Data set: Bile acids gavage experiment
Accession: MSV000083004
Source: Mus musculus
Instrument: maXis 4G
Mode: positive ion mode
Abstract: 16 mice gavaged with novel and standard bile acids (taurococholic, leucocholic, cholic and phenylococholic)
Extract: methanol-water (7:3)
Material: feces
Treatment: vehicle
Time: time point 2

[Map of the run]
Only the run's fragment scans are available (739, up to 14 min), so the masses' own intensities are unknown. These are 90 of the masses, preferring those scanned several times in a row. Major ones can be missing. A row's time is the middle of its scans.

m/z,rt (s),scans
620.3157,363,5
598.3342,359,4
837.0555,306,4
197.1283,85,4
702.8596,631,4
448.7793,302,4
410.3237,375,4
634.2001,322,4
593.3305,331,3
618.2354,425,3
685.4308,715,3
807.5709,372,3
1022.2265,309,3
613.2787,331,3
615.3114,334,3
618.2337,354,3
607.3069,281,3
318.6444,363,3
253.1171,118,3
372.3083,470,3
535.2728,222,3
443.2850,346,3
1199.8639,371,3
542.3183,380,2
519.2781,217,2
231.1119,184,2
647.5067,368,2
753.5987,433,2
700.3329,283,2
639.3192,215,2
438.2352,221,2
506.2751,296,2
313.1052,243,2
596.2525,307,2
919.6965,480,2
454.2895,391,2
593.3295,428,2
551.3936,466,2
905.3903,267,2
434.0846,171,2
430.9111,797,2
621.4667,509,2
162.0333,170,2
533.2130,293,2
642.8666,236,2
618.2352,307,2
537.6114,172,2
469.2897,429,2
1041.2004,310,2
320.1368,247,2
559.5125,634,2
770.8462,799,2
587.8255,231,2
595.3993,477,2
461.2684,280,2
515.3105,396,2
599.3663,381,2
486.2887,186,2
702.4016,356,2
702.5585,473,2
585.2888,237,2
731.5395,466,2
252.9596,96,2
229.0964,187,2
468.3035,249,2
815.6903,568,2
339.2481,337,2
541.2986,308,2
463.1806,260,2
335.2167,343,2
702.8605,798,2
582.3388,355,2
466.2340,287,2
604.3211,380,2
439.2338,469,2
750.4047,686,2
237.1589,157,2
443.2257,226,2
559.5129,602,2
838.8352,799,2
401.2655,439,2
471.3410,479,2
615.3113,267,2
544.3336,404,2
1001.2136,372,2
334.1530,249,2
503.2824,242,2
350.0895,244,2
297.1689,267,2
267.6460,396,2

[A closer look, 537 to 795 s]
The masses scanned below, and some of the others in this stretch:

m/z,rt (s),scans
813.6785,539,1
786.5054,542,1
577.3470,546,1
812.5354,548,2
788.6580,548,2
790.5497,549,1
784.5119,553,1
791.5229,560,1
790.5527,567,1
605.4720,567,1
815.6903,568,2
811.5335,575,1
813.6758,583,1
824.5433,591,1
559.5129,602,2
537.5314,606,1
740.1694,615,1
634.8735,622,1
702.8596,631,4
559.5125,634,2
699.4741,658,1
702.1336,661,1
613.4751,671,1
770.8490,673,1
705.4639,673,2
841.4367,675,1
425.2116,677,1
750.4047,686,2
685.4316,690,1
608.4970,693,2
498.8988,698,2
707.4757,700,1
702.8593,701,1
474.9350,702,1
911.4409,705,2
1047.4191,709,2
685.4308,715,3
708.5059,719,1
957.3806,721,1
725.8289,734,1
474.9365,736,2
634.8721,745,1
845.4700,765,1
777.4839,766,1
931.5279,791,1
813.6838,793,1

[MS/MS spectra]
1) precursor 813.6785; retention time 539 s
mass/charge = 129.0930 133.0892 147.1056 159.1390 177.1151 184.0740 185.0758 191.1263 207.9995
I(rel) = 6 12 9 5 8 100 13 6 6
[M+H]+ of SM 42:2;O2, C47H93N2O6P (rule-based lipid annotation). Sum composition; the individual chains are not resolved.
Peak formulas, by exact mass: 207.9995 C5H7NO6P+; 184.0740 C5H15NO4P+; 159.1390 C9H19O2+

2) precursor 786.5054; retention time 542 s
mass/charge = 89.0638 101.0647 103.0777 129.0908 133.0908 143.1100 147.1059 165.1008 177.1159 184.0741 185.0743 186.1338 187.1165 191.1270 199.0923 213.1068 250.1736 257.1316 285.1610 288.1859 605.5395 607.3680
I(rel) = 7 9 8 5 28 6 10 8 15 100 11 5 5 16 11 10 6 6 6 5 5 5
Tentative composition C43H74NNaO8P+. This ion alone may not settle the call. (p = 0.64).
Peak formulas, by exact mass: 191.1270 C9H19O4+; 177.1159 C11H15NO+•; 129.0908 C7H13O2+

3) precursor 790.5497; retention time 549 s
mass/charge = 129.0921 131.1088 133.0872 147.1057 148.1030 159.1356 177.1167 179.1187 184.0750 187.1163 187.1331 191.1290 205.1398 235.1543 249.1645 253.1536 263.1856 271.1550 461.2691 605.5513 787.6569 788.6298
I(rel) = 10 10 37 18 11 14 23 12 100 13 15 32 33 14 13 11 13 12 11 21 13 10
Tentative composition C42H81NO10P+. This scan alone may not settle the call. (p = 0.73).
Peak formulas, by exact mass: 605.5513 C39H73O4+; 461.2691 C23H42O7P+; 271.1550 C14H23O5+; 263.1856 C13H27O5+; 249.1645 C19H21+; 235.1543 C11H23O5+; 191.1290 C9H19O4+; 187.1331 C10H19O3+; 147.1057 C10H13N+•; 129.0921 C7H13O2+

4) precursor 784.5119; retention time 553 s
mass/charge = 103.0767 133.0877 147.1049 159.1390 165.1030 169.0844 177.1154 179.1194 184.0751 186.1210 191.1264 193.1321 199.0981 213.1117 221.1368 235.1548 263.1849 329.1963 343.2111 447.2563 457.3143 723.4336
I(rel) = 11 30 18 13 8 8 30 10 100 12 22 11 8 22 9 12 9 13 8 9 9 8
Low-mass fragments fit 159.1390 C9H19O2+, 103.0767 C5H11O2+. Formula: undetermined. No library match.

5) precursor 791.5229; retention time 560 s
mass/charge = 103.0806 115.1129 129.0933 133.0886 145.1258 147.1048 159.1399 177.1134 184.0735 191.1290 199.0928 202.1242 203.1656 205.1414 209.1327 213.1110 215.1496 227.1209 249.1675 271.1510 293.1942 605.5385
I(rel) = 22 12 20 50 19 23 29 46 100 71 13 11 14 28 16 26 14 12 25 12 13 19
Low-mass fragments fit 115.1129 C7H15O+. Formula: undetermined. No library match.

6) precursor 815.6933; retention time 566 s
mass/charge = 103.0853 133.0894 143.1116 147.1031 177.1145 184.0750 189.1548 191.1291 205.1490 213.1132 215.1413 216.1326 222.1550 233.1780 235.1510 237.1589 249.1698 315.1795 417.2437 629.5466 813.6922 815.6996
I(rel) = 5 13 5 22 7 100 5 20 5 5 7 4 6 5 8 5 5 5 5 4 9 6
SM 42:1;O2, C47H95N2O6P, [M+H]+; sphingomyelin by its class-specific fragments. Only the total of carbons and double bonds is known.
Peak formulas, by exact mass: 237.1589 C13H21N2O2+; 147.1031 C7H15O3+

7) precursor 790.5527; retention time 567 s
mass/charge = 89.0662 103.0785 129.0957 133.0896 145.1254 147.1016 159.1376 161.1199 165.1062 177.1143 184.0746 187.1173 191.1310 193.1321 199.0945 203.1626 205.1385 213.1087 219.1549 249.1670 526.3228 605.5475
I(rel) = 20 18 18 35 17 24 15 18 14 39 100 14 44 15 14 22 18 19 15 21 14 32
Lipid: PS 36:1 (C42H80NO10P, [M+H]+).
Peak formulas, by exact mass: 191.1310 C12H17NO+•; 161.1199 C11H15N+•; 159.1376 C9H19O2+; 147.1016 C7H15O3+; 133.0896 C9H11N+•

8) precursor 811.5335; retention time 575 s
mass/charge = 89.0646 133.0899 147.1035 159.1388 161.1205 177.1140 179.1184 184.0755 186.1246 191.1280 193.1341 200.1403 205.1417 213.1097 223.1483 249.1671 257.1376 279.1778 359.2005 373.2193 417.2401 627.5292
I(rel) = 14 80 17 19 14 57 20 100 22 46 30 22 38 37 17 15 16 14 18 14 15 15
Tentative composition C44H77NO10P+. The selected precursor is its M+1 isotope peak. (p = 0.53)

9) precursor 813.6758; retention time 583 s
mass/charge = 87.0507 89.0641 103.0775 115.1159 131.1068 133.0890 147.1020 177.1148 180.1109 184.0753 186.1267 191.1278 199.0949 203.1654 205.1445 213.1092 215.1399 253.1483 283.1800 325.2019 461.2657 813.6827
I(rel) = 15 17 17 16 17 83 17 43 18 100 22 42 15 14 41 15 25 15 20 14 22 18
sphingomyelin; SM 42:2;O2; C47H93N2O6P; [M+H]+.
Peak formulas, by exact mass: 813.6827 C47H94N2O6P+ (precursor); 215.1399 C10H19N2O3+; 203.1654 C11H23O3+; 186.1267 C13H16N+; 184.0753 C12H10NO+; 147.1020 C7H15O3+; 131.1068 C7H15O2+

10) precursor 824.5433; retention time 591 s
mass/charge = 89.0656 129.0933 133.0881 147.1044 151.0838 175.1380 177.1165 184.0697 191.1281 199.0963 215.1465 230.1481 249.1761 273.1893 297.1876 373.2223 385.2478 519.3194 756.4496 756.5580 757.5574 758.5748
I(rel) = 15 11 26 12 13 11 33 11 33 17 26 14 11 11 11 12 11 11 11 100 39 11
Tentative composition C45H79NO10P+. This scan alone may not settle the call. (p = 0.76).
Peak formulas, by exact mass: 373.2223 C19H33O7+; 297.1876 C20H25O2+; 199.0963 C10H15O4+; 191.1281 C9H19O4+; 147.1044 C10H13N+•

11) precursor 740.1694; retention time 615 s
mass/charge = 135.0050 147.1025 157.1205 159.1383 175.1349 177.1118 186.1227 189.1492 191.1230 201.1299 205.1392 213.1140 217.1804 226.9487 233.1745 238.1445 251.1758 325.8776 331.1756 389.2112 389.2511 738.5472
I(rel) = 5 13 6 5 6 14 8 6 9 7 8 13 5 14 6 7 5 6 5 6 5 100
Low-mass fragments fit 147.1025 C7H15O3+. Formula: undetermined. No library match.

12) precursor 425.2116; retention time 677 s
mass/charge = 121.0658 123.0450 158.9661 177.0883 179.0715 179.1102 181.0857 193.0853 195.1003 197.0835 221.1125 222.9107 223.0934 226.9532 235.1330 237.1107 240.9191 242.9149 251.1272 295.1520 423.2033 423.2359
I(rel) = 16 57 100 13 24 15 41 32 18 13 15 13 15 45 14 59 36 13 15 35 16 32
Tentative composition C20H34NaO8+. This spectrum alone may not be enough to confirm it. (p = 0.68).
Peak formulas, by exact mass: 295.1520 C14H24NaO5+; 235.1330 C14H19O3+; 223.0934 C10H16NaO4+; 181.0857 C10H13O3+; 179.0715 C10H11O3+; 177.0883 C9H14NaO2+; 123.0450 C7H7O2+; 121.0658 C8H9O+

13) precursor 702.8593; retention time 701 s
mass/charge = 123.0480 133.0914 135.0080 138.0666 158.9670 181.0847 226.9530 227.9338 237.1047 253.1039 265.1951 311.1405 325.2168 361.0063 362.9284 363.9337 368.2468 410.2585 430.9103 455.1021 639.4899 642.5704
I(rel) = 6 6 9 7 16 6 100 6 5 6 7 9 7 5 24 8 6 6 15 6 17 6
Reads as salt cluster ion. This scan alone may not settle the call. (p = 0.79)

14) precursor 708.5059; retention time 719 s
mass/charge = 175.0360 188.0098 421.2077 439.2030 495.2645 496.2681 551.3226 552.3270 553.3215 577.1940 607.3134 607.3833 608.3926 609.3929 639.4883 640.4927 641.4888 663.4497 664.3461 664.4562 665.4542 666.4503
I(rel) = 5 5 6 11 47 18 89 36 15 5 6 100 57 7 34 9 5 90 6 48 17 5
Precursor loses C2H7N to 663.4497. Tentative formulas, best first: C40H70NO9+ 0.09. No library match.

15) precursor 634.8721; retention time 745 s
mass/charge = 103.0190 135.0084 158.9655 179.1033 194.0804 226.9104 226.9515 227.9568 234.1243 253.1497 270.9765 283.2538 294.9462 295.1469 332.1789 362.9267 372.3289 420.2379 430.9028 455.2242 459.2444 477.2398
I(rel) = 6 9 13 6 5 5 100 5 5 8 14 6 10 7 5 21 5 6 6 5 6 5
Reads as salt cluster ion. This scan alone may not settle the call. (p = 0.77)

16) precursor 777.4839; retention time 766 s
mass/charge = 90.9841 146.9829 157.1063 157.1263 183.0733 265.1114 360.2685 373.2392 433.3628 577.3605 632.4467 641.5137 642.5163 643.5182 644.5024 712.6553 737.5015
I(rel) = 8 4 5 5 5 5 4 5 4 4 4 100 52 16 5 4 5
Tentative composition C42H75KO8P+. This ion alone may not settle the call.

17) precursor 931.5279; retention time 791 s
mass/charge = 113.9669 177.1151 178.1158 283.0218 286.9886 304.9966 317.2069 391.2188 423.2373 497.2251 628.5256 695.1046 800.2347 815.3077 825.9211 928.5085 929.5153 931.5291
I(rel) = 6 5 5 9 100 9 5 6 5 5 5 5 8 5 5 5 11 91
Tentative composition C49H81NaO13P+.

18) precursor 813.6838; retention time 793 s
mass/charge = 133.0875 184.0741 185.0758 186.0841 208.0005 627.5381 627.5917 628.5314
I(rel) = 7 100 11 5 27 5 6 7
[M+H]+ of SM 42:2;O2, C47H93N2O6P (rule-based lipid annotation).
Peak formulas, by exact mass: 208.0005 C5H7NO6P+; 184.0741 C5H15NO4P+

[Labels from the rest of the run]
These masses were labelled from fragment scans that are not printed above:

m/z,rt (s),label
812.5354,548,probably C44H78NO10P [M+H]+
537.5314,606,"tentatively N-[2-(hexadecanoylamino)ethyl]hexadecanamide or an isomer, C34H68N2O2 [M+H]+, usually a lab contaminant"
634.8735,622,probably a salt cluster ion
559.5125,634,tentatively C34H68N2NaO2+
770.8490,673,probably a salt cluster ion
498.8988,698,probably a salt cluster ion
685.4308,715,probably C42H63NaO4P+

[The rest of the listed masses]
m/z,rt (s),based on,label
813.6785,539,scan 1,"SM 42:2;O2, C47H93N2O6P [M+H]+"
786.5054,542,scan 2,tentatively C43H74NNaO8P+
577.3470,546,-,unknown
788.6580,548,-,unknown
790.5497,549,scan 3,tentatively C42H81NO10P+
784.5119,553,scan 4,unknown
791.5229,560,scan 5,unknown
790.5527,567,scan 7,"PS 36:1, C42H80NO10P [M+H]+"
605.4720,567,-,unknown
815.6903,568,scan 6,"SM 42:1;O2, C47H95N2O6P [M+H]+"
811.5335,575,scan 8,perhaps an isotope peak of C44H77NO10P+
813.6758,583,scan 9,"SM 42:2;O2, C47H93N2O6P [M+H]+"
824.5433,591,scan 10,tentatively C45H79NO10P+
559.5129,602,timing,"probably [M+Na]+ of the molecule that gives 537.5314 (tentatively N-[2-(hexadecanoylamino)ethyl]hexadecanamide or an isomer), usually a lab contaminant"
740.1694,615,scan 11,unknown
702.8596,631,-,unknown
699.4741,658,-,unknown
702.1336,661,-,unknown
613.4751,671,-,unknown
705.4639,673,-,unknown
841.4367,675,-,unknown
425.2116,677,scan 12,tentatively C20H34NaO8+
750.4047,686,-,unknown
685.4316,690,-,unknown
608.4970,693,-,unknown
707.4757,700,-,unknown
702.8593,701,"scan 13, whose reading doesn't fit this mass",unknown
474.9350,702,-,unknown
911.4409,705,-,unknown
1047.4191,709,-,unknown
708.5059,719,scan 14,unknown
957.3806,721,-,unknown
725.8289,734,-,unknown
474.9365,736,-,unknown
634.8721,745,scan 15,probably a salt cluster ion
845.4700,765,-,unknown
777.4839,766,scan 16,tentatively C42H75KO8P+
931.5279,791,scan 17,tentatively C49H81NaO13P+
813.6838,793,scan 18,"SM 42:2;O2, C47H93N2O6P [M+H]+"

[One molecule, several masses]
- At 606 s, 2 masses probably come from one molecule, tentatively N-[2-(hexadecanoylamino)ethyl]hexadecanamide or an isomer (C34H68N2O2), usually a lab contaminant: 537.5314 [M+H]+ and 559.5129 [M+Na]+.